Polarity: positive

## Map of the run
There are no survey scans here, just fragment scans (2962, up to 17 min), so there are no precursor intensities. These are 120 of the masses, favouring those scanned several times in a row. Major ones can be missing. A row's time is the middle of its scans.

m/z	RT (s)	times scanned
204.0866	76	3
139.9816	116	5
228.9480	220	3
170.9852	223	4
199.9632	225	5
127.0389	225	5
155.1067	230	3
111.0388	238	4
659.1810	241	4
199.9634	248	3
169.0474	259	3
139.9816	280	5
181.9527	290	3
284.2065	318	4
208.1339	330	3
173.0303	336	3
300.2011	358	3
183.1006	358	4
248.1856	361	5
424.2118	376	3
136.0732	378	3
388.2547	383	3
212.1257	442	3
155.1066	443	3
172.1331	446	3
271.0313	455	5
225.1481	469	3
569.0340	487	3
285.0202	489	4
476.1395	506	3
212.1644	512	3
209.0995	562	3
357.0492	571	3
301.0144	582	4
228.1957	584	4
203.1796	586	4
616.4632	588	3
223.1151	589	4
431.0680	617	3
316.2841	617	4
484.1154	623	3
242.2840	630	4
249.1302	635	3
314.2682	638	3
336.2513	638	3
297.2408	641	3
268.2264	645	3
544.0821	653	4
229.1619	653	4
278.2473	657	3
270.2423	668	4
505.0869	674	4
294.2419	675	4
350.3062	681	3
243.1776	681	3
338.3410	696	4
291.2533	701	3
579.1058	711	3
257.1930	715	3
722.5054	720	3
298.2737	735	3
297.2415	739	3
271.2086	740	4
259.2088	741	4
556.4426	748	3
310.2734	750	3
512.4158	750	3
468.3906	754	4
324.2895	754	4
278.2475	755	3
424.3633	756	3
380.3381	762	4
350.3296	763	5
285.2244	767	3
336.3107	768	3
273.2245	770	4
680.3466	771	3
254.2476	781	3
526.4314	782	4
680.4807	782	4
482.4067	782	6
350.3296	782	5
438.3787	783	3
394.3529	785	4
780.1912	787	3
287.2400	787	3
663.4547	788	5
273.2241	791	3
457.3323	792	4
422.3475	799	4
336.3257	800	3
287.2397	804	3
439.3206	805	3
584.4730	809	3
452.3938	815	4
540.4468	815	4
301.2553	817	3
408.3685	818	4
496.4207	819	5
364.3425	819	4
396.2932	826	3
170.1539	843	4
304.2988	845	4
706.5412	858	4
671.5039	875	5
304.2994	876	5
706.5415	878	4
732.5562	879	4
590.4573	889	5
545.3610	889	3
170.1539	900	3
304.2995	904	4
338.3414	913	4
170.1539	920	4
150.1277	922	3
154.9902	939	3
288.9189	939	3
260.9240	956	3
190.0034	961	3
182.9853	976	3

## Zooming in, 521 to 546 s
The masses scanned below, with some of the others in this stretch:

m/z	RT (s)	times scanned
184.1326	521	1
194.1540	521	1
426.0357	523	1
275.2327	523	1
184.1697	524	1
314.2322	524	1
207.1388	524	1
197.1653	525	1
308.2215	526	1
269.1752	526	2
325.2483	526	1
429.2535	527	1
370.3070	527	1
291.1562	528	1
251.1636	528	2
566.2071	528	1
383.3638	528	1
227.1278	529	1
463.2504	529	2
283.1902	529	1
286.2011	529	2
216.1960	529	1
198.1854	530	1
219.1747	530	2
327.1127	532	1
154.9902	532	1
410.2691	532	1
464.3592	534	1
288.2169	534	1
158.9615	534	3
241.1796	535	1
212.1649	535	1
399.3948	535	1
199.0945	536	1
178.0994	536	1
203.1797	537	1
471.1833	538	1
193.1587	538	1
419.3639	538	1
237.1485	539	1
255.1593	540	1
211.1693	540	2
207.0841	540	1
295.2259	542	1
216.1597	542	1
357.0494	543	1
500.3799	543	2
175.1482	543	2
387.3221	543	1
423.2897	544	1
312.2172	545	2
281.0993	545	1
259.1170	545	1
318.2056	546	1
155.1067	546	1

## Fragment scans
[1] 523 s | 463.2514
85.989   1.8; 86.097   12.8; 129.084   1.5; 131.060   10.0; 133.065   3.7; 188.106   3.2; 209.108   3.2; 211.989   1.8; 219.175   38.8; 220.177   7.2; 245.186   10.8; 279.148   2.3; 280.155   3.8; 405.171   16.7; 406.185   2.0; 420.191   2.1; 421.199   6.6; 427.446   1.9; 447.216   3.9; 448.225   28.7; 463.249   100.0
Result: By mass alone: 131.060 C8H7N2+, 86.097 C5H12N+. Commonly read as 86.097 (leucine or isoleucine immonium), though other structures fit. Formula: undetermined. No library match.

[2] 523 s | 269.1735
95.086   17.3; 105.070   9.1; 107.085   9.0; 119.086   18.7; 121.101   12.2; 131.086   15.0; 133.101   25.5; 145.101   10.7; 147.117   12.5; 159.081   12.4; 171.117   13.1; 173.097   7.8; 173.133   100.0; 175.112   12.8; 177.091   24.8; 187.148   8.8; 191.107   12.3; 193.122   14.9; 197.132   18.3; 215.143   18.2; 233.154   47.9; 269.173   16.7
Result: C15H25O4+; most likely C15H24O4 as [M+H]+. No structure assigned.
Annotated peaks:
- m/z 95.086 C7H11+
- m/z 105.070 C8H9+
- m/z 107.085 C8H11+
- m/z 119.086 C9H11+
- m/z 121.101 C9H13+
- m/z 131.086 C10H11+
- m/z 133.101 C10H13+
- m/z 145.101 C11H13+
- m/z 147.117 C11H15+
- m/z 171.117 C13H15+
- m/z 173.133 C13H17+
- m/z 175.112 C12H15O+
- m/z 187.148 C14H19+
- m/z 191.107 C12H15O2+
- m/z 193.122 C12H17O2+
- m/z 197.132 C15H17+
- m/z 215.143 C15H19O+
- m/z 233.154 C15H21O2+
- m/z 269.173 C15H25O4+ (precursor)

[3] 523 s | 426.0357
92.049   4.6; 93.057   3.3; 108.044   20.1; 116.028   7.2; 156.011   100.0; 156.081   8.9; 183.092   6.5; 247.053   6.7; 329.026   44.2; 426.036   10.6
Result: C15H16N5O4S3+; most likely C15H15N5O4S3 as [M+H]+. No structure assigned. Class: Benzene and substituted derivatives.
Annotated peaks:
- m/z 92.049 C6H6N+
- m/z 108.044 C6H6NO+
- m/z 116.028 C3H6N3S+
- m/z 156.011 C6H6NO2S+
- m/z 156.081 C11H10N+
- m/z 247.053 C12H11N2O2S+
- m/z 329.026 C10H11N5O4S2+•
- m/z 426.036 C15H16N5O4S3+ (precursor)
Ranked candidates for C15H15N5O4S3 [M+H]+:
- Cc1nnc(NS(=O)(=O)c2ccc(NS(=O)(=O)c3ccc(N)cc3)cc2)s1 (in silico): 0.22
- none of these: 0.78

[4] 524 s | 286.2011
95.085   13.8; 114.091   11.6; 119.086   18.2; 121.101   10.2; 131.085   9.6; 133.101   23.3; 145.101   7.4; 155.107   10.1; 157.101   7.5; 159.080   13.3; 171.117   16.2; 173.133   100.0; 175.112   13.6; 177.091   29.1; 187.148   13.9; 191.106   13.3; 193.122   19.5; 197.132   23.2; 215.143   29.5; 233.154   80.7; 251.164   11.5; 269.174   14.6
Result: Elutes with scan 2, and together they fit one molecule, C15H24O4, as [M+H]+ there and [M+NH4]+ here. That would make the ion C15H28NO4+.
Annotated peaks:
- m/z 95.085 C7H11+
- m/z 119.086 C9H11+
- m/z 121.101 C9H13+
- m/z 131.085 C10H11+
- m/z 133.101 C10H13+
- m/z 145.101 C11H13+
- m/z 155.107 C9H15O2+
- m/z 157.101 C12H13+
- m/z 171.117 C13H15+
- m/z 173.133 C13H17+
- m/z 175.112 C12H15O+
- m/z 187.148 C14H19+
- m/z 191.106 C12H15O2+
- m/z 193.122 C12H17O2+
- m/z 197.132 C15H17+
- m/z 215.143 C15H19O+
- m/z 233.154 C15H21O2+
- m/z 251.164 C15H23O3+
- m/z 269.174 C15H25O4+

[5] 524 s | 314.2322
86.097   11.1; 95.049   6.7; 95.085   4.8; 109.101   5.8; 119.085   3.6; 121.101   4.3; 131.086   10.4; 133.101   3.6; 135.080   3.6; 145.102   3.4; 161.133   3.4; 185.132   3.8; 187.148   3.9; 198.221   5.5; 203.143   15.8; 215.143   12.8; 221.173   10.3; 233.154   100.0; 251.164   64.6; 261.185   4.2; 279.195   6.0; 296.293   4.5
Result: C17H32NO4+; most likely C17H28O4 as [M+NH4]+. No structure assigned.
Annotated peaks:
- m/z 95.049 C6H7O+
- m/z 95.085 C7H11+
- m/z 109.101 C8H13+
- m/z 121.101 C9H13+
- m/z 131.086 C10H11+
- m/z 198.221 C13H28N+
- m/z 203.143 C14H19O+
- m/z 215.143 C15H19O+
- m/z 233.154 C15H21O2+
- m/z 251.164 C15H23O3+
- m/z 261.185 C17H25O2+
- m/z 279.195 C17H27O3+

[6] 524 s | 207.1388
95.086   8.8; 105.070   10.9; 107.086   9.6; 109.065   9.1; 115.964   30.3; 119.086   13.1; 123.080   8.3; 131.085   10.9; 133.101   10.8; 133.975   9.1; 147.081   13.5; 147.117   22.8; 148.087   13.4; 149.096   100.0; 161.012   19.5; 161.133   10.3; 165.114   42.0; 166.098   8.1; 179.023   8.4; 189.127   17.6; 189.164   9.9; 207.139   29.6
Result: Ion formula probably C13H19O2+. May be an in-source fragment.
Annotated peaks:
- m/z 95.086 C7H11+
- m/z 105.070 C8H9+
- m/z 107.086 C8H11+
- m/z 109.065 C7H9O+
- m/z 119.086 C9H11+
- m/z 123.080 C8H11O+
- m/z 131.085 C10H11+
- m/z 133.101 C10H13+
- m/z 147.081 C10H11O+
- m/z 147.117 C11H15+
- m/z 149.096 C10H13O+
- m/z 161.133 C12H17+
- m/z 189.127 C13H17O+
- m/z 207.139 C13H19O2+ (precursor)

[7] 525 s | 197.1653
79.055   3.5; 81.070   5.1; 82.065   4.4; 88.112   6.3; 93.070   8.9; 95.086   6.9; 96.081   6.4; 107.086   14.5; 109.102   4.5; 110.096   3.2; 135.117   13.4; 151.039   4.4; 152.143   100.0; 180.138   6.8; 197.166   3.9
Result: Composition C11H21N2O+; not identified further.
Annotated peaks:
- m/z 81.070 C6H9+
- m/z 82.065 C5H8N+
- m/z 88.112 C5H14N+
- m/z 93.070 C7H9+
- m/z 95.086 C7H11+
- m/z 96.081 C6H10N+
- m/z 107.086 C8H11+
- m/z 109.102 C8H13+
- m/z 135.117 C10H15+
- m/z 152.143 C10H18N+
- m/z 180.138 C11H18NO+
- m/z 197.166 C11H21N2O+ (precursor)

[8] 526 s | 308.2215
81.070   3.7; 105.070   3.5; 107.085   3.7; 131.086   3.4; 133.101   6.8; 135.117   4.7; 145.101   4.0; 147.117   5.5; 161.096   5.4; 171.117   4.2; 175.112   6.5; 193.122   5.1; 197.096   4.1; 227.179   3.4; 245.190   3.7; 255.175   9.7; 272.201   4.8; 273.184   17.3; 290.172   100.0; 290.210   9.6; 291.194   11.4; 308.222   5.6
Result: Ion formula probably C18H30NO3+. Another ion of the same compound would help confirm this. Some main peaks are unassigned, so the spectrum may be mixed.

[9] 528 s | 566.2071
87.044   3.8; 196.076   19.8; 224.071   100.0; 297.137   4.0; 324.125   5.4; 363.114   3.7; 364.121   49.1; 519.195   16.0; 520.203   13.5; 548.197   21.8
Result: Neutral losses: H2O to 548.197, CH2O2 to 520.203. Formula: undetermined. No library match.

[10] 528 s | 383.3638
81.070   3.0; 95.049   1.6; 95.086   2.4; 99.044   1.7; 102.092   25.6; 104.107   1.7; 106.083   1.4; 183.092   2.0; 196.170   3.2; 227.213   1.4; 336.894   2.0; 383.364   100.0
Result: Ion formula probably C23H47N2O2+.
Annotated peaks:
- m/z 81.070 C6H9+
- m/z 95.049 C6H7O+
- m/z 95.086 C7H11+
- m/z 99.044 C5H7O2+
- m/z 102.092 C5H12NO+
- m/z 104.107 C5H14NO+
- m/z 196.170 C12H22NO+
- m/z 227.213 C13H27N2O+
- m/z 383.364 C23H47N2O2+ (precursor)
Ranked candidates for C23H46N2O2 [M+H]+:
- 2-methoxyethyl-dimethyl-[[(Z)-octadec-9-enoyl]amino]azanium, CCCCCCCCC=CCCCCCCCC([O-])=N[N+](C)(C)CCOC: 0.16
- none of these: 0.84

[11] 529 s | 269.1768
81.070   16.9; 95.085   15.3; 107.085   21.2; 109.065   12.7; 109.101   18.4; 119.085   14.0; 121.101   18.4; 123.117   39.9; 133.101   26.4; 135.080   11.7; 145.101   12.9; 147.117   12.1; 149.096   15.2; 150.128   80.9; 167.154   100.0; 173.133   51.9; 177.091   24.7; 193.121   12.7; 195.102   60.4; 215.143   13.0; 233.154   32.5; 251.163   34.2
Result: By mass alone: 167.154 C10H19N2+, 150.128 C10H16N+, 147.117 C11H15+, 133.101 C10H13+, 123.117 C9H15+, 121.101 C9H13+, 119.085 C9H11+, 109.101 C8H13+, 107.085 C8H11+, 95.085 C7H11+, 81.070 C6H9+. Formula: undetermined. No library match.

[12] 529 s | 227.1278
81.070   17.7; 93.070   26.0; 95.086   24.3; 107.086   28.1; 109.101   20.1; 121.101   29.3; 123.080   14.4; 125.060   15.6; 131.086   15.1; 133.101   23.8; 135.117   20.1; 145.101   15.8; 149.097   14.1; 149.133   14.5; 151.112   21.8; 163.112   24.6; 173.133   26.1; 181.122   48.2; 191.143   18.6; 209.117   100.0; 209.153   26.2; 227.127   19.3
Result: C12H19O4+; most likely C12H18O4 as [M+H]+. No structure assigned.
Annotated peaks:
- m/z 81.070 C6H9+
- m/z 93.070 C7H9+
- m/z 95.086 C7H11+
- m/z 107.086 C8H11+
- m/z 109.101 C8H13+
- m/z 121.101 C9H13+
- m/z 123.080 C8H11O+
- m/z 125.060 C7H9O2+
- m/z 131.086 C10H11+
- m/z 133.101 C10H13+
- m/z 135.117 C10H15+
- m/z 145.101 C11H13+
- m/z 149.097 C10H13O+
- m/z 149.133 C11H17+
- m/z 151.112 C10H15O+
- m/z 163.112 C11H15O+
- m/z 181.122 C11H17O2+
- m/z 209.117 C12H17O3+
- m/z 227.127 C12H19O4+ (precursor)

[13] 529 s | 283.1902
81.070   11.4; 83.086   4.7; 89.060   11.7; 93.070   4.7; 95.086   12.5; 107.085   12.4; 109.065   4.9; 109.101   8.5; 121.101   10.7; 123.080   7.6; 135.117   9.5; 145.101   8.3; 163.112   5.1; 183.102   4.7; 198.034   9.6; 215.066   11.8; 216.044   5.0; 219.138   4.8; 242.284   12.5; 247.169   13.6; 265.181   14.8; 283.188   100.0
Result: Neutral losses: H2O to 265.181, 2 H2O to 247.169. By mass alone: 163.112 C11H15O+, 135.117 C10H15+, 121.101 C9H13+, 109.101 C8H13+, 107.085 C8H11+, 95.086 C7H11+, 93.070 C7H9+, 89.060 C4H9O2+, 83.086 C6H11+, 81.070 C6H9+. Commonly read as 89.060 (polyethylene glycol unit), though other structures fit. Formula: undetermined. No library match.

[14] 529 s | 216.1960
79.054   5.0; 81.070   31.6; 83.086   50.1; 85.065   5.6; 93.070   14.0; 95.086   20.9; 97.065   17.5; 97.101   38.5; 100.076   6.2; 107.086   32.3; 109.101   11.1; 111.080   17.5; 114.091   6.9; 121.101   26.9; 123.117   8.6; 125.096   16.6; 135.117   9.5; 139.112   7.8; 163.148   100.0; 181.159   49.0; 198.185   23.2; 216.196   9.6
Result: Composition C12H26NO2+; not identified further.
Annotated peaks:
- m/z 79.054 C6H7+
- m/z 81.070 C6H9+
- m/z 83.086 C6H11+
- m/z 85.065 C5H9O+
- m/z 93.070 C7H9+
- m/z 95.086 C7H11+
- m/z 97.065 C6H9O+
- m/z 97.101 C7H13+
- m/z 100.076 C5H10NO+
- m/z 107.086 C8H11+
- m/z 109.101 C8H13+
- m/z 111.080 C7H11O+
- m/z 114.091 C6H12NO+
- m/z 121.101 C9H13+
- m/z 123.117 C9H15+
- m/z 135.117 C10H15+
- m/z 139.112 C9H15O+
- m/z 163.148 C12H19+
- m/z 181.159 C12H21O+
- m/z 198.185 C12H24NO+
- m/z 216.196 C12H26NO2+ (precursor)

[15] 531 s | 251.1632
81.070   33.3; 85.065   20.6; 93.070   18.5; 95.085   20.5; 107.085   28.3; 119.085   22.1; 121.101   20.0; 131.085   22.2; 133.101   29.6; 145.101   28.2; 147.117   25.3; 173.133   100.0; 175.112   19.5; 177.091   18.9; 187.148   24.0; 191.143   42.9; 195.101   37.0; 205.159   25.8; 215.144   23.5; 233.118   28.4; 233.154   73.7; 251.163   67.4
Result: Composition C15H23O3+; not identified further.
Annotated peaks:
- m/z 81.070 C6H9+
- m/z 85.065 C5H9O+
- m/z 93.070 C7H9+
- m/z 95.085 C7H11+
- m/z 107.085 C8H11+
- m/z 119.085 C9H11+
- m/z 121.101 C9H13+
- m/z 131.085 C10H11+
- m/z 133.101 C10H13+
- m/z 145.101 C11H13+
- m/z 147.117 C11H15+
- m/z 173.133 C13H17+
- m/z 175.112 C12H15O+
- m/z 177.091 C11H13O2+
- m/z 187.148 C14H19+
- m/z 191.143 C13H19O+
- m/z 195.101 C11H15O3+
- m/z 205.159 C14H21O+
- m/z 215.144 C15H19O+
- m/z 233.154 C15H21O2+
- m/z 251.163 C15H23O3+ (precursor)

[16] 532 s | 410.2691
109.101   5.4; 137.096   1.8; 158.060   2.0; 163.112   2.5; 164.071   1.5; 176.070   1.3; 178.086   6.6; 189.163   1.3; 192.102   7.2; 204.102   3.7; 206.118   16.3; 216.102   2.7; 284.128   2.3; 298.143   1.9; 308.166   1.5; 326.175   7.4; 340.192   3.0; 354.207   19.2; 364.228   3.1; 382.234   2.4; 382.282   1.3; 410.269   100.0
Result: C26H36NO3+; most likely C26H35NO3 as [M+H]+. No structure assigned.
Annotated peaks:
- m/z 109.101 C8H13+
- m/z 137.096 C9H13O+
- m/z 158.060 C10H8NO+
- m/z 163.112 C11H15O+
- m/z 164.071 C9H10NO2+
- m/z 176.070 C10H10NO2+
- m/z 178.086 C10H12NO2+
- m/z 189.163 C14H21+
- m/z 192.102 C11H14NO2+
- m/z 204.102 C12H14NO2+
- m/z 206.118 C12H16NO2+
- m/z 216.102 C13H14NO2+
- m/z 284.128 C17H18NO3+
- m/z 298.143 C18H20NO3+
- m/z 308.166 C20H22NO2+
- m/z 326.175 C20H24NO3+
- m/z 340.192 C21H26NO3+
- m/z 354.207 C22H28NO3+
- m/z 364.228 C24H30NO2+
- m/z 410.269 C26H36NO3+ (precursor)

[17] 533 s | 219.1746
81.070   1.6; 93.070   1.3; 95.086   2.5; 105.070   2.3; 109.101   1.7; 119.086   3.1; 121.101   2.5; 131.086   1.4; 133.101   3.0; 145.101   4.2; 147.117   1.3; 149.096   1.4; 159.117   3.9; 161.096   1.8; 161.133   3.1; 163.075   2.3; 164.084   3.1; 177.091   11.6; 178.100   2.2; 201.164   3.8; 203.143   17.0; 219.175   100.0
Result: Composition C15H23O+; not identified further.
Annotated peaks:
- m/z 81.070 C6H9+
- m/z 93.070 C7H9+
- m/z 95.086 C7H11+
- m/z 105.070 C8H9+
- m/z 109.101 C8H13+
- m/z 119.086 C9H11+
- m/z 121.101 C9H13+
- m/z 131.086 C10H11+
- m/z 133.101 C10H13+
- m/z 145.101 C11H13+
- m/z 147.117 C11H15+
- m/z 149.096 C10H13O+
- m/z 159.117 C12H15+
- m/z 161.096 C11H13O+
- m/z 161.133 C12H17+
- m/z 201.164 C15H21+
- m/z 203.143 C14H19O+
- m/z 219.175 C15H23O+ (precursor)

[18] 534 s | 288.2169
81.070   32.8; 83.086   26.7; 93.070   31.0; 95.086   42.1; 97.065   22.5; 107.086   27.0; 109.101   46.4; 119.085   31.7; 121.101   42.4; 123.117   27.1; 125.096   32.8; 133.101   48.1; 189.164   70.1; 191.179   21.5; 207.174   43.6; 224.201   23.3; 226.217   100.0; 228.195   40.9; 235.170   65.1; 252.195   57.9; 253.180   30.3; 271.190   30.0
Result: Composition C15H30NO4+; not identified further.
Annotated peaks:
- m/z 81.070 C6H9+
- m/z 83.086 C6H11+
- m/z 93.070 C7H9+
- m/z 95.086 C7H11+
- m/z 97.065 C6H9O+
- m/z 107.086 C8H11+
- m/z 109.101 C8H13+
- m/z 119.085 C9H11+
- m/z 121.101 C9H13+
- m/z 123.117 C9H15+
- m/z 125.096 C8H13O+
- m/z 133.101 C10H13+
- m/z 189.164 C14H21+
- m/z 191.179 C14H23+
- m/z 207.174 C14H23O+
- m/z 224.201 C14H26NO+
- m/z 226.217 C14H28NO+
- m/z 228.195 C13H26NO2+
- m/z 235.170 C15H23O2+
- m/z 252.195 C15H26NO2+
- m/z 253.180 C15H25O3+
- m/z 271.190 C15H27O4+

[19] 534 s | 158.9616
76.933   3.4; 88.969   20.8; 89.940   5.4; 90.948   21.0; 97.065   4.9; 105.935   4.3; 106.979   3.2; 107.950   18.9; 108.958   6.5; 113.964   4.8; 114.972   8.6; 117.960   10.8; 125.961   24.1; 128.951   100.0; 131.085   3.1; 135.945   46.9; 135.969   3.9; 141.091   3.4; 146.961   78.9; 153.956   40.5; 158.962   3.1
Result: Reads as salt cluster ion.

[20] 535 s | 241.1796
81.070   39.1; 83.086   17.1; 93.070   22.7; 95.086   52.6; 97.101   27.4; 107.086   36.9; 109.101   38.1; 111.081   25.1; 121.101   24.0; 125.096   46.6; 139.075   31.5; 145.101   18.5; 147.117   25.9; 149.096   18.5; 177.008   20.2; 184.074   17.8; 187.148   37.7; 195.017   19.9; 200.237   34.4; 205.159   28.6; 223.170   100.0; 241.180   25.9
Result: C14H25O3+; most likely C14H24O3 as [M+H]+. No structure assigned.
Annotated peaks:
- m/z 81.070 C6H9+
- m/z 83.086 C6H11+
- m/z 93.070 C7H9+
- m/z 95.086 C7H11+
- m/z 97.101 C7H13+
- m/z 107.086 C8H11+
- m/z 109.101 C8H13+
- m/z 111.081 C7H11O+
- m/z 121.101 C9H13+
- m/z 125.096 C8H13O+
- m/z 139.075 C8H11O2+
- m/z 145.101 C11H13+
- m/z 147.117 C11H15+
- m/z 187.148 C14H19+
- m/z 205.159 C14H21O+
- m/z 223.170 C14H23O2+
- m/z 241.180 C14H25O3+ (precursor)

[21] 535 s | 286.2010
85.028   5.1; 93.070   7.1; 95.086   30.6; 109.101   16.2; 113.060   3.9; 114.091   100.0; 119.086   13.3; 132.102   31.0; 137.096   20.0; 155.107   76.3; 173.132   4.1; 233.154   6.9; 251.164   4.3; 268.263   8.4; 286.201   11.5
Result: Elutes with scan 2, and together they fit one molecule, C15H24O4, as [M+H]+ there and [M+NH4]+ here. The ion is then C15H28NO4+.
Annotated peaks:
- m/z 85.028 C4H5O2+
- m/z 93.070 C7H9+
- m/z 95.086 C7H11+
- m/z 109.101 C8H13+
- m/z 114.091 C6H12NO+
- m/z 119.086 C9H11+
- m/z 132.102 C6H14NO2+
- m/z 137.096 C9H13O+
- m/z 155.107 C9H15O2+
- m/z 173.132 C13H17+
- m/z 233.154 C15H21O2+
- m/z 251.164 C15H23O3+
- m/z 286.201 C15H28NO4+ (precursor)

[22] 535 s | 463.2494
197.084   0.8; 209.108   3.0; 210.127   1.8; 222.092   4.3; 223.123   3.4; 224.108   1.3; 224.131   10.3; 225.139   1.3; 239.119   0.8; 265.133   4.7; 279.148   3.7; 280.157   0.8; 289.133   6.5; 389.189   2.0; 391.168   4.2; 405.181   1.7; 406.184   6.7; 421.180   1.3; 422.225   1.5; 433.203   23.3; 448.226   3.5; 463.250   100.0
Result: Composition C30H31N4O+; not identified further.
Annotated peaks:
- m/z 209.108 C14H13N2+
- m/z 210.127 C15H16N+
- m/z 222.092 C15H12NO+
- m/z 223.123 C15H15N2+
- m/z 224.108 C15H14NO+
- m/z 224.131 C15H16N2+•
- m/z 225.139 C15H17N2+
- m/z 265.133 C17H17N2O+
- m/z 279.148 C18H19N2O+
- m/z 289.133 C19H17N2O+
- m/z 391.168 C26H21N3O+•
- m/z 422.225 C28H28N3O+
- m/z 433.203 C28H25N4O+
- m/z 448.226 C29H28N4O+•
- m/z 463.250 C30H31N4O+ (precursor)

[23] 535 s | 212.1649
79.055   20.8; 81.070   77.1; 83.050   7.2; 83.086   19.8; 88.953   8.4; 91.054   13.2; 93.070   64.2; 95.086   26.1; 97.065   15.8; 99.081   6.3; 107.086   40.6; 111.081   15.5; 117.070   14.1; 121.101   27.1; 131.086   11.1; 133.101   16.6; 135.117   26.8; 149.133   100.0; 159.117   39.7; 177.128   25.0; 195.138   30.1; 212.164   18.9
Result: Composition C12H22NO2+; not identified further.
Annotated peaks:
- m/z 79.055 C6H7+
- m/z 81.070 C6H9+
- m/z 83.050 C5H7O+
- m/z 83.086 C6H11+
- m/z 91.054 C7H7+
- m/z 93.070 C7H9+
- m/z 95.086 C7H11+
- m/z 97.065 C6H9O+
- m/z 99.081 C6H11O+
- m/z 107.086 C8H11+
- m/z 111.081 C7H11O+
- m/z 117.070 C9H9+
- m/z 121.101 C9H13+
- m/z 131.086 C10H11+
- m/z 133.101 C10H13+
- m/z 135.117 C10H15+
- m/z 149.133 C11H17+
- m/z 159.117 C12H15+
- m/z 177.128 C12H17O+
- m/z 195.138 C12H19O2+
- m/z 212.164 C12H22NO2+ (precursor)

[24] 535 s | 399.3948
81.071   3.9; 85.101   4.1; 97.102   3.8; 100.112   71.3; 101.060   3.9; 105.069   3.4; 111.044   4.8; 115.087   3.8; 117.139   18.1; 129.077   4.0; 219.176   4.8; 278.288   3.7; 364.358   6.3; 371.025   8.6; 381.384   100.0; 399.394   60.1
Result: C24H51N2O2+; most likely C24H50N2O2 as [M+H]+. No structure assigned. Class: Fatty Acyls.
Annotated peaks:
- m/z 85.101 C6H13+
- m/z 100.112 C6H14N+
- m/z 111.044 C6H7O2+
- m/z 117.139 C6H17N2+
- m/z 364.358 C24H46NO+
- m/z 381.384 C24H49N2O+
- m/z 399.394 C24H51N2O2+ (precursor)

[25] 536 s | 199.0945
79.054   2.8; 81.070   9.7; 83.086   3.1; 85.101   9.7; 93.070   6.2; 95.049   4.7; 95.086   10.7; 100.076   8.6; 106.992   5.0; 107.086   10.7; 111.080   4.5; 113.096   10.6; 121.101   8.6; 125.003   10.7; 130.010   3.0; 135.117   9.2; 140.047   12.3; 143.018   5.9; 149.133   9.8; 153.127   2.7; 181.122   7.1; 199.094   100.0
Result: By mass alone: 121.101 C9H13+, 93.070 C7H9+, 85.101 C6H13+, 83.086 C6H11+. Formula: undetermined. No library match.

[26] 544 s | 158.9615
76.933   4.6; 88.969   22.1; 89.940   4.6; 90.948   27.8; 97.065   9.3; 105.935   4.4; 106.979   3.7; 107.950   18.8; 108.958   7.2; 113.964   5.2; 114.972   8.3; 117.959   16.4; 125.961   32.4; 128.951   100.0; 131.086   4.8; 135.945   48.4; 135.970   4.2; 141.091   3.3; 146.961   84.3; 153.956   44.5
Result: Reads as salt cluster ion.

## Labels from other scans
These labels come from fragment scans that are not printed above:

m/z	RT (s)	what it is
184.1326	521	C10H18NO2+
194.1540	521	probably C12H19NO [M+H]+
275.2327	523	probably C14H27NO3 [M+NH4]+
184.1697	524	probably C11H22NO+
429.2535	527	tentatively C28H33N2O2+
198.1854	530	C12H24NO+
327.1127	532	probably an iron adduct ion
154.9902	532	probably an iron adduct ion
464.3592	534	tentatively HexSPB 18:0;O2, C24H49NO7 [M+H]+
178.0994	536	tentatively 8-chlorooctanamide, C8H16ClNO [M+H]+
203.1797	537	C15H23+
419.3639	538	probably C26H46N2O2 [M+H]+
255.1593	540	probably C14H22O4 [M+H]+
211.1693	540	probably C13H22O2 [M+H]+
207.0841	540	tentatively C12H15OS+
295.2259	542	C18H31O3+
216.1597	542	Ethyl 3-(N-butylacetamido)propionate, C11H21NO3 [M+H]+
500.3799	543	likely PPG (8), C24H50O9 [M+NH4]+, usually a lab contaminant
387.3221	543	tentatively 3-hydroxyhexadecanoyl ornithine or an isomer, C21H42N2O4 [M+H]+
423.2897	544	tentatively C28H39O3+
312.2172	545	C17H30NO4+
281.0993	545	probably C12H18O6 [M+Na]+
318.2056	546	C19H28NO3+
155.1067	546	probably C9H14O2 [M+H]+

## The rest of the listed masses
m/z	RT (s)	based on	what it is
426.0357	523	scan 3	probably C15H15N5O4S3 [M+H]+
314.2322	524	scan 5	probably C17H28O4 [M+NH4]+
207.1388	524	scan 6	tentatively C13H19O2+
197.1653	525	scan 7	C11H21N2O+
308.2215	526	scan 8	tentatively C18H30NO3+ (the spectrum may be mixed)
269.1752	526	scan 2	probably C15H24O4 [M+H]+
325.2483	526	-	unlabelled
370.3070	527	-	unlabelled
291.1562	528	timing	probably [M+Na]+ of the molecule that gives 269.1752 (C15H24O4)
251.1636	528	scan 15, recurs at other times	C15H23O3+ (perhaps background, or a peak's tail)
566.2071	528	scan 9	unlabelled
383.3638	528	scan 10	tentatively C23H47N2O2+
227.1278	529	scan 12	probably C12H18O4 [M+H]+
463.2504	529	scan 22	C30H31N4O+
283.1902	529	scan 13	unlabelled
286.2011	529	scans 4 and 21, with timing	probably [M+NH4]+ of the molecule that gives 269.1752 (C15H24O4)
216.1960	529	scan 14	C12H26NO2+
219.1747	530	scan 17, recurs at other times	C15H23O+ (perhaps background, or a peak's tail)
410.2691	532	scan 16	probably C26H35NO3 [M+H]+
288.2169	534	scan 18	C15H30NO4+
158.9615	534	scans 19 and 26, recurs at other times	probably a salt cluster ion (perhaps background, or a peak's tail)
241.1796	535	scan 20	probably C14H24O3 [M+H]+
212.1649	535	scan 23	C12H22NO2+
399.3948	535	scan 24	probably C24H50N2O2 [M+H]+
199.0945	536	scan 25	unlabelled
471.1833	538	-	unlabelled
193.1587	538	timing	probably [M+H-H2O]+ of the molecule that gives 211.1693 (C13H22O2)
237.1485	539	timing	probably [M+H-H2O]+ of the molecule that gives 255.1593 (C14H22O4)
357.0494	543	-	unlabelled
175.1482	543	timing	probably [M+H-2H2O]+ of the molecule that gives 211.1693 (C13H22O2)
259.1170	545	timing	probably [M+H]+ of the molecule that gives 281.0993 (C12H18O6)

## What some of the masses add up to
- At 526 s, 3 masses probably come from one molecule, C15H24O4: 269.1752 [M+H]+, 291.1562 [M+Na]+ and 286.2011 [M+NH4]+.
- At 540 s, 2 masses probably come from one molecule, C14H22O4: 255.1593 [M+H]+ and 237.1485 [M+H-H2O]+.
- At 540 s, 3 masses probably come from one molecule, C13H22O2: 211.1693 [M+H]+, 193.1587 [M+H-H2O]+ and 175.1482 [M+H-2H2O]+.
- At 545 s, 2 masses probably come from one molecule, C12H18O6: 281.0993 [M+Na]+ and 259.1170 [M+H]+.